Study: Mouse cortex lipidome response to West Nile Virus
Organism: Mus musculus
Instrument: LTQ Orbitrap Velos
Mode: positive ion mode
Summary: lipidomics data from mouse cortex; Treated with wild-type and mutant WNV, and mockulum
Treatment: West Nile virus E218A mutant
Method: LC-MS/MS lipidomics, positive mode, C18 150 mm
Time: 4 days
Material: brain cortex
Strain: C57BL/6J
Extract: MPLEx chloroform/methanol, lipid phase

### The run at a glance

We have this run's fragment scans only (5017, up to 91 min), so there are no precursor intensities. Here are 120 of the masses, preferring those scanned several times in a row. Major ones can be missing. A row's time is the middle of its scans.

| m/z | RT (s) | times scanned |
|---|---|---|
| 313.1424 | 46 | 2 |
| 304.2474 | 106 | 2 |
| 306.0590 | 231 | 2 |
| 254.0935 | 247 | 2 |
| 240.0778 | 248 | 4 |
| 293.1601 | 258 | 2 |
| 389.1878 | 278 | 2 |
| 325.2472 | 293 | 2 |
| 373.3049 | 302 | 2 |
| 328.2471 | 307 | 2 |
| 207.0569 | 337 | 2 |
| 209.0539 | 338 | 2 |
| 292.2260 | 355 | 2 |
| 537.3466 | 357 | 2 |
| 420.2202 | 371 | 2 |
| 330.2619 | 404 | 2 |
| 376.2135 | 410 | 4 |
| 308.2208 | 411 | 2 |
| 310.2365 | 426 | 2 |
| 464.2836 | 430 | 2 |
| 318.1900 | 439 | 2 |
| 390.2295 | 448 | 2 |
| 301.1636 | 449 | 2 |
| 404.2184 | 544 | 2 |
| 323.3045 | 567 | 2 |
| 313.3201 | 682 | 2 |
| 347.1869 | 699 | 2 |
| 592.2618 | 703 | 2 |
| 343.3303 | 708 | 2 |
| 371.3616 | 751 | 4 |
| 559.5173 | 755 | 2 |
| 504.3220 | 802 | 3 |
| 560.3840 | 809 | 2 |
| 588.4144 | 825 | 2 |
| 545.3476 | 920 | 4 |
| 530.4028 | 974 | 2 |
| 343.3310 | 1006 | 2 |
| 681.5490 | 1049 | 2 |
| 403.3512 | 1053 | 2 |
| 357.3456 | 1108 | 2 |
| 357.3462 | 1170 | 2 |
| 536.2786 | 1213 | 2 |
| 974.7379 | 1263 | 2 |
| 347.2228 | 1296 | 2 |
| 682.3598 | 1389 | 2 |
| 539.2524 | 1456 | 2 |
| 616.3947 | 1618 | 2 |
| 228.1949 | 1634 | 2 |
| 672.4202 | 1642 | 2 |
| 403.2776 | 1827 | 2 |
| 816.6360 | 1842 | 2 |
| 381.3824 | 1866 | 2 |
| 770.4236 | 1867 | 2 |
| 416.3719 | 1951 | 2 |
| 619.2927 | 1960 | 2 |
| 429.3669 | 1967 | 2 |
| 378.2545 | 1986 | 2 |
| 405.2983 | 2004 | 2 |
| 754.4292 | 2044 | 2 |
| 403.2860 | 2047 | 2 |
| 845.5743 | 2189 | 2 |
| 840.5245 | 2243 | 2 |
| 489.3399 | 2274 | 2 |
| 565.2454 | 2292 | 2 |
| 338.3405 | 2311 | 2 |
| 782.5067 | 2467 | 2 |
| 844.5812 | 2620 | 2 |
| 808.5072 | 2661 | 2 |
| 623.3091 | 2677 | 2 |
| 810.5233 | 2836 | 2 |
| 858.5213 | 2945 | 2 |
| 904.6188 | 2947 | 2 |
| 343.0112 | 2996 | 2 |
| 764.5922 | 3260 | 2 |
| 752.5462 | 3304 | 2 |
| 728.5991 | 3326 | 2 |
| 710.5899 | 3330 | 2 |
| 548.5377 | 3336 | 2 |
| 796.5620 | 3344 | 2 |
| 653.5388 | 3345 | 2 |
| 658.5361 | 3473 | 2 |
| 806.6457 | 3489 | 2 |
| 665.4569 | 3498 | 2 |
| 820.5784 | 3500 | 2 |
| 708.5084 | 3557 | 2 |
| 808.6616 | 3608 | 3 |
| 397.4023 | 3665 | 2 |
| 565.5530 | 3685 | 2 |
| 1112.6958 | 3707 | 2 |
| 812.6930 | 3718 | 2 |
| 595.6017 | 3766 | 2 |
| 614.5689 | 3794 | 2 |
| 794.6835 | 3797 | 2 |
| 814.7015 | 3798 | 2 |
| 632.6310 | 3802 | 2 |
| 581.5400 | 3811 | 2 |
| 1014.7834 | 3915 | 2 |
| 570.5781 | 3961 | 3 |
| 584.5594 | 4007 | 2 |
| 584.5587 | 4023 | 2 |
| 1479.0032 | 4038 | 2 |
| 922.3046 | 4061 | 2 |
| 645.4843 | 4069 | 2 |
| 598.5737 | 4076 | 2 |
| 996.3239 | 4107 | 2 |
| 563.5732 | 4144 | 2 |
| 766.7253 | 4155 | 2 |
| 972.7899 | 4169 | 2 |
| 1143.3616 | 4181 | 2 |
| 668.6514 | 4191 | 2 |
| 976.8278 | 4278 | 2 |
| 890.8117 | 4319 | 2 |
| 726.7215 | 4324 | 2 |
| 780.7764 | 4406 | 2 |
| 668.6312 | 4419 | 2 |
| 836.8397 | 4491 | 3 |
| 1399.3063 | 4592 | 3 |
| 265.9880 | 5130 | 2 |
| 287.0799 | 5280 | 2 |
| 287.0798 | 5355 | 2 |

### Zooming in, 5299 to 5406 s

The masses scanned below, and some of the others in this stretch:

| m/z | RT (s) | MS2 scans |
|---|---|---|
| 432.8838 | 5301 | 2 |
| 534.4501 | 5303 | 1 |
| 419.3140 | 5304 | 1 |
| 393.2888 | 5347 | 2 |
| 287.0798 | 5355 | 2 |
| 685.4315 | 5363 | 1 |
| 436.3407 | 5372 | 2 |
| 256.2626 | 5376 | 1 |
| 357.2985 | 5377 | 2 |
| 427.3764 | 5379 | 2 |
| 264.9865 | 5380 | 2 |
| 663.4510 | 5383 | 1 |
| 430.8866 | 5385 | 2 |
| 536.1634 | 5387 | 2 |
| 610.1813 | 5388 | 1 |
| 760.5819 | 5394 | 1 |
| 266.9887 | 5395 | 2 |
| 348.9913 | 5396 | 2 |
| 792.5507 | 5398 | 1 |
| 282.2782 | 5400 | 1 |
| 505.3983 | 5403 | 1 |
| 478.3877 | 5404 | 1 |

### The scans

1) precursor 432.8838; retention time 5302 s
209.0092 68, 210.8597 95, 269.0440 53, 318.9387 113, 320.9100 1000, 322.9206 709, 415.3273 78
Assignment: Likely inorganic or metal-containing ion. A better scan would help confirm this.

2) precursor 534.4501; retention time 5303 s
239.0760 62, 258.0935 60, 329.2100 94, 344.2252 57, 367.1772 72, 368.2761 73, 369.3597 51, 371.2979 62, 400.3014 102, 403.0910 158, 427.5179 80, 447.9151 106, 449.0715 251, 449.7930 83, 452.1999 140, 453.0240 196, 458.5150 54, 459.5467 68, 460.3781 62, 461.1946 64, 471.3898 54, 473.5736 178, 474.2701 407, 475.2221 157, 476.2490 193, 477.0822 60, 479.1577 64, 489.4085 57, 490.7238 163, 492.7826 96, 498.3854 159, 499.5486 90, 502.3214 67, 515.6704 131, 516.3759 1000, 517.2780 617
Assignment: Best ion formula, uncertain: C33H60NO4+. A better scan would help confirm this. Some main peaks are unassigned, so the spectrum may be mixed.

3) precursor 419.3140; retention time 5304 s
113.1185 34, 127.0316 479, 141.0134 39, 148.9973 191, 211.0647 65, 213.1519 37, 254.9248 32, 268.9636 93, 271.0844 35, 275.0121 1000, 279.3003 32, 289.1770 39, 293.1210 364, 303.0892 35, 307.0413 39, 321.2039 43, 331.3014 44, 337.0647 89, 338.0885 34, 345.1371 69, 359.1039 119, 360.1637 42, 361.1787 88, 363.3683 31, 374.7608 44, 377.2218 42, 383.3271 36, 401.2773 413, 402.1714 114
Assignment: Best ion formula, uncertain: C26H43O4+. A better scan would help confirm this. Some main peaks are unassigned, so the spectrum may be mixed.

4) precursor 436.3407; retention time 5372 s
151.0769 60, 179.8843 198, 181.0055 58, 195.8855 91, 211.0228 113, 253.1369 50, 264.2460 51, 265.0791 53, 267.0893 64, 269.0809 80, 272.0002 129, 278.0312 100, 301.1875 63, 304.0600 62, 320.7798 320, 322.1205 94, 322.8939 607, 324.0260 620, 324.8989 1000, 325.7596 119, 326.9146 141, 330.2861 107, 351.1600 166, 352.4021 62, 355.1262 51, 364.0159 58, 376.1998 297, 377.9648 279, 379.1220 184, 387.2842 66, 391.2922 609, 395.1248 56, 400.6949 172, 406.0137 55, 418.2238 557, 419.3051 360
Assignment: Best ion formula, uncertain: C26H46NO4+. A better scan would help confirm this. Some main peaks are unassigned, so the spectrum may be mixed.

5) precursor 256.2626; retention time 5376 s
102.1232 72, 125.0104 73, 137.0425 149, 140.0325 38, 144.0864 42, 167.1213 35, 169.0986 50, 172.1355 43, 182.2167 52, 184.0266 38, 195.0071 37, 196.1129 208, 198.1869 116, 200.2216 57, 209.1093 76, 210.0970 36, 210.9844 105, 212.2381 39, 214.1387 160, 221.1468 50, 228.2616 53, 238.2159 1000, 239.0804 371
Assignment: Best ion formula, uncertain: C16H34NO+. Some main peaks are unassigned, so the spectrum may be mixed.

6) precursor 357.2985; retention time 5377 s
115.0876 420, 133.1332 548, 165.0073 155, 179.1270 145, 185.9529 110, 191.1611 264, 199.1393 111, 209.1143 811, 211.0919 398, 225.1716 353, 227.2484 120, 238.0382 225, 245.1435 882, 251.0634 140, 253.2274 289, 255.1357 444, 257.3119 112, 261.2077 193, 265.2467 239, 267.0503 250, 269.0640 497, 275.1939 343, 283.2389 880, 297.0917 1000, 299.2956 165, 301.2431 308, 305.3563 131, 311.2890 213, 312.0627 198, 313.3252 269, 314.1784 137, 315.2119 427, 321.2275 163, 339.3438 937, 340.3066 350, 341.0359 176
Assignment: Best ion formula, uncertain: C21H41O4+. A better scan would help confirm this. Some main peaks are unassigned, so the spectrum may be mixed.

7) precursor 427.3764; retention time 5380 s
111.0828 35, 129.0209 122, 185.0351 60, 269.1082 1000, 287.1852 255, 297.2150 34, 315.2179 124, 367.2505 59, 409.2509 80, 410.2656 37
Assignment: Composition C26H51O4+; not identified further. A better scan would help confirm this. Some main peaks are unassigned, so the spectrum may be mixed.

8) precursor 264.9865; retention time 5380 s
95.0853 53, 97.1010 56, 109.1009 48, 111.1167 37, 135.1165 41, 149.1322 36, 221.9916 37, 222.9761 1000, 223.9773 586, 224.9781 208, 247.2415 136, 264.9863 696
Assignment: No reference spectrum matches. No formula scored well. Neutral losses: C2H2O to 222.9761.

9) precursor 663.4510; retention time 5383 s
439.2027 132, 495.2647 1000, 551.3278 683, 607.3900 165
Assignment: [M+H]+ of C42H63O4P, probably Tris(2,4-di-tert-butylphenyl)phosphate, CC(C)(C)c1ccc(OP(=O)(Oc2ccc(C(C)(C)C)cc2C(C)(C)C)Oc2ccc(C(C)(C)C)cc2C(C)(C)C)c(C(C)(C)C)c1. Likely class: Organic phosphoric acids and derivatives.
Chance of each structure for C42H63O4P [M+H]+: Tris(2,4-di-tert-butylphenyl)phosphate, CC(C)(C)c1ccc(OP(=O)(Oc2ccc(C(C)(C)C)cc2C(C)(C)C)Oc2ccc(C(C)(C)C)cc2C(C)(C)C)c(C(C)(C)C)c1: 0.80; tris(3,5-ditert-butylphenyl) phosphate, CC(C)(C)c1cc(OP(=O)(Oc2cc(C(C)(C)C)cc(C(C)(C)C)c2)Oc2cc(C(C)(C)C)cc(C(C)(C)C)c2)cc(C(C)(C)C)c1: 0.04; other: 0.16
Peaks: m/z 439.2027 C26H32O4P+; m/z 495.2647 C30H40O4P+; m/z 551.3278 C34H48O4P+; m/z 607.3900 C38H56O4P+ (loss of C4H8)

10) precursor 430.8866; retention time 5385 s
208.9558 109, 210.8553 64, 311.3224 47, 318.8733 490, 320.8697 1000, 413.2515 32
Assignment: Likely inorganic or metal-containing ion. A better scan would help confirm this.

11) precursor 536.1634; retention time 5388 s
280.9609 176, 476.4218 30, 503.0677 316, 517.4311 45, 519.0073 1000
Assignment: Likely siloxane background ion. A better scan would help confirm this.

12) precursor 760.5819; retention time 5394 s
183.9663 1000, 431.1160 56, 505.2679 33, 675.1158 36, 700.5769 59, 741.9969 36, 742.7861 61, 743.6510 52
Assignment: Composition C42H83NO8P+; not identified further. A better scan would help confirm this. Some main peaks are unassigned, so the spectrum may be mixed.

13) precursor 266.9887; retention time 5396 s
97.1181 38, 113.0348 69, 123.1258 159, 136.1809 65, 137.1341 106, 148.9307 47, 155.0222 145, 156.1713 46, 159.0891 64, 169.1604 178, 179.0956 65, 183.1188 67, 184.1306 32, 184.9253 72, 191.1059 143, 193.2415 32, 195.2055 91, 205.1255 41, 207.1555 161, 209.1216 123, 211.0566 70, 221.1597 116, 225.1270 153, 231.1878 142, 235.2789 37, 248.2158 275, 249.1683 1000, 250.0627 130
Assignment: Likely inorganic or metal-containing ion. A better scan would help confirm this.

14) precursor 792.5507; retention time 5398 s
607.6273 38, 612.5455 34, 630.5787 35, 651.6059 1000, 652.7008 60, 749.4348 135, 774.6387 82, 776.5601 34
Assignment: Best ion formula, uncertain: C45H79NO8P+. Some main peaks are unassigned, so the spectrum may be mixed.

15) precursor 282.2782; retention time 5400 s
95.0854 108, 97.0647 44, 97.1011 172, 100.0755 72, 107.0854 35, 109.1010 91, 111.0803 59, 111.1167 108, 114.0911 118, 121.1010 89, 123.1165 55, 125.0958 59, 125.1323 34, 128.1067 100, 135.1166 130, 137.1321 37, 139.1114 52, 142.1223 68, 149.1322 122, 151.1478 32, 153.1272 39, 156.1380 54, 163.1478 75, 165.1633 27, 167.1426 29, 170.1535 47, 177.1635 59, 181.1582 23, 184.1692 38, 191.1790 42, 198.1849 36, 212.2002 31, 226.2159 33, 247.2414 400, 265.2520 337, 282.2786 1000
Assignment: Tentatively the lipid FA 18:1 amide (C18H35NO, [M+H]+).
Peaks: m/z 95.0854 C7H11+; m/z 97.0647 C6H9O+; m/z 97.1011 C7H13+; m/z 100.0755 C5H10NO+; m/z 107.0854 C8H11+; m/z 109.1010 C8H13+; m/z 111.0803 C7H11O+; m/z 111.1167 C8H15+; m/z 114.0911 C6H12NO+; m/z 121.1010 C9H13+; m/z 123.1165 C9H15+; m/z 125.0958 C8H13O+; m/z 125.1323 C9H17+; m/z 128.1067 C7H14NO+; m/z 135.1166 C10H15+; m/z 137.1321 C10H17+; m/z 139.1114 C9H15O+; m/z 142.1223 C8H16NO+; m/z 149.1322 C11H17+; m/z 151.1478 C11H19+; m/z 153.1272 C10H17O+; m/z 156.1380 C9H18NO+; m/z 165.1633 C12H21+; m/z 167.1426 C11H19O+; m/z 170.1535 C10H20NO+; m/z 181.1582 C12H21O+; m/z 184.1692 C11H22NO+ (loss of C7H14); m/z 198.1849 C12H24NO+ (loss of C6H12); m/z 212.2002 C13H26NO+ (loss of C5H10); m/z 226.2159 C14H28NO+ (loss of C4H8); m/z 247.2414 C18H31+ (loss of H2O + NH3); m/z 265.2520 C18H33O+ (loss of NH3); m/z 282.2786 C18H36NO+ (precursor)

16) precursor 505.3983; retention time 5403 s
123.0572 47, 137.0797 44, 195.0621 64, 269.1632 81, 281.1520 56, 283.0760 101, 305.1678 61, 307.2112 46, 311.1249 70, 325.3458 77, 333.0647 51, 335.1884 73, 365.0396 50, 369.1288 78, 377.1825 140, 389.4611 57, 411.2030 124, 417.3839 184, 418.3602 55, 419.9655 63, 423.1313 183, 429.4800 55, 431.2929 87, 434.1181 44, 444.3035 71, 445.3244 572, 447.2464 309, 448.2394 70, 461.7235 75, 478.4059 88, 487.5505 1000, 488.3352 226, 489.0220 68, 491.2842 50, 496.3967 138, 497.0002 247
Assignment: Best ion formula, uncertain: C30H53N2O4+. A better scan would help confirm this. Some main peaks are unassigned, so the spectrum may be mixed.

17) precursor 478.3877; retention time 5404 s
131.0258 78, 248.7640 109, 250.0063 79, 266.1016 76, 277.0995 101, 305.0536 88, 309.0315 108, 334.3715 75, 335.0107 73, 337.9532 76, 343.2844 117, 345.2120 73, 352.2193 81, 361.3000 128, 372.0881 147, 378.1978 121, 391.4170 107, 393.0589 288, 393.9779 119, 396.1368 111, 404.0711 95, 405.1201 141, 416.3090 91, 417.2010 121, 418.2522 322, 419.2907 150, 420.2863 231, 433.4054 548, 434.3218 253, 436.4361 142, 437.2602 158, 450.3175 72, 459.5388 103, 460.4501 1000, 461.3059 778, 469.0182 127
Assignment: Best ion formula, uncertain: C29H52NO4+. A better scan would help confirm this. Some main peaks are unassigned, so the spectrum may be mixed.

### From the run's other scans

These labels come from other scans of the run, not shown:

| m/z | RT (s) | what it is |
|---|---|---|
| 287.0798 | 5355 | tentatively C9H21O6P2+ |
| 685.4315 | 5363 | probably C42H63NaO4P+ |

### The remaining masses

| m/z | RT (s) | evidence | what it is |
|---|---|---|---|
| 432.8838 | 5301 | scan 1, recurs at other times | probably an inorganic or metal-containing ion (perhaps background, or a peak's tail) |
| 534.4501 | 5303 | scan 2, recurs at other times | tentatively C33H60NO4+ (the spectrum may be mixed) (perhaps background, or a peak's tail) |
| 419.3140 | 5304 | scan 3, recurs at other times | tentatively C26H43O4+ (the spectrum may be mixed) (perhaps background, or a peak's tail) |
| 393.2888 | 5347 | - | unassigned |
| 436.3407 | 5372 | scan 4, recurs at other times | tentatively C26H46NO4+ (the spectrum may be mixed) (perhaps background, or a peak's tail) |
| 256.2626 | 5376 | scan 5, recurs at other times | tentatively C16H34NO+ (the spectrum may be mixed) (perhaps background, or a peak's tail) |
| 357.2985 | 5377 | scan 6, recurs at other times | tentatively C21H41O4+ (the spectrum may be mixed) (perhaps background, or a peak's tail) |
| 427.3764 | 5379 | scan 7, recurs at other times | probably C26H51O4+ (the spectrum may be mixed) (perhaps background, or a peak's tail) |
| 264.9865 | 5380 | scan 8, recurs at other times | unassigned (perhaps background, or a peak's tail) |
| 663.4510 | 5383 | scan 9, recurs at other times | likely Tris(2,4-di-tert-butylphenyl)phosphate, C42H63O4P [M+H]+, usually a lab contaminant (perhaps background, or a peak's tail) |
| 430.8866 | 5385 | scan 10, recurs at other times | probably an inorganic or metal-containing ion (perhaps background, or a peak's tail) |
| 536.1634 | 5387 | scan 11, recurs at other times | probably a siloxane background ion (perhaps background, or a peak's tail) |
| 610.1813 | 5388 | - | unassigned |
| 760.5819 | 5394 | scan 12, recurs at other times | probably C42H83NO8P+ (the spectrum may be mixed) (perhaps background, or a peak's tail) |
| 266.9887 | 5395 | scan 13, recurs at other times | probably an inorganic or metal-containing ion (perhaps background, or a peak's tail) |
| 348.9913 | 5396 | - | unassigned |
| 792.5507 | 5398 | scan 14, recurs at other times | tentatively C45H79NO8P+ (the spectrum may be mixed) (perhaps background, or a peak's tail) |
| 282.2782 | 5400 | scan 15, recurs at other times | tentatively FA 18:1 amide, C18H35NO [M+H]+, usually a lab contaminant (perhaps background, or a peak's tail) |
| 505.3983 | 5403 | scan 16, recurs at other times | tentatively C30H53N2O4+ (the spectrum may be mixed) (perhaps background, or a peak's tail) |
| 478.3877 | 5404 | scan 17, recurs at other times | tentatively C29H52NO4+ (the spectrum may be mixed) (perhaps background, or a peak's tail) |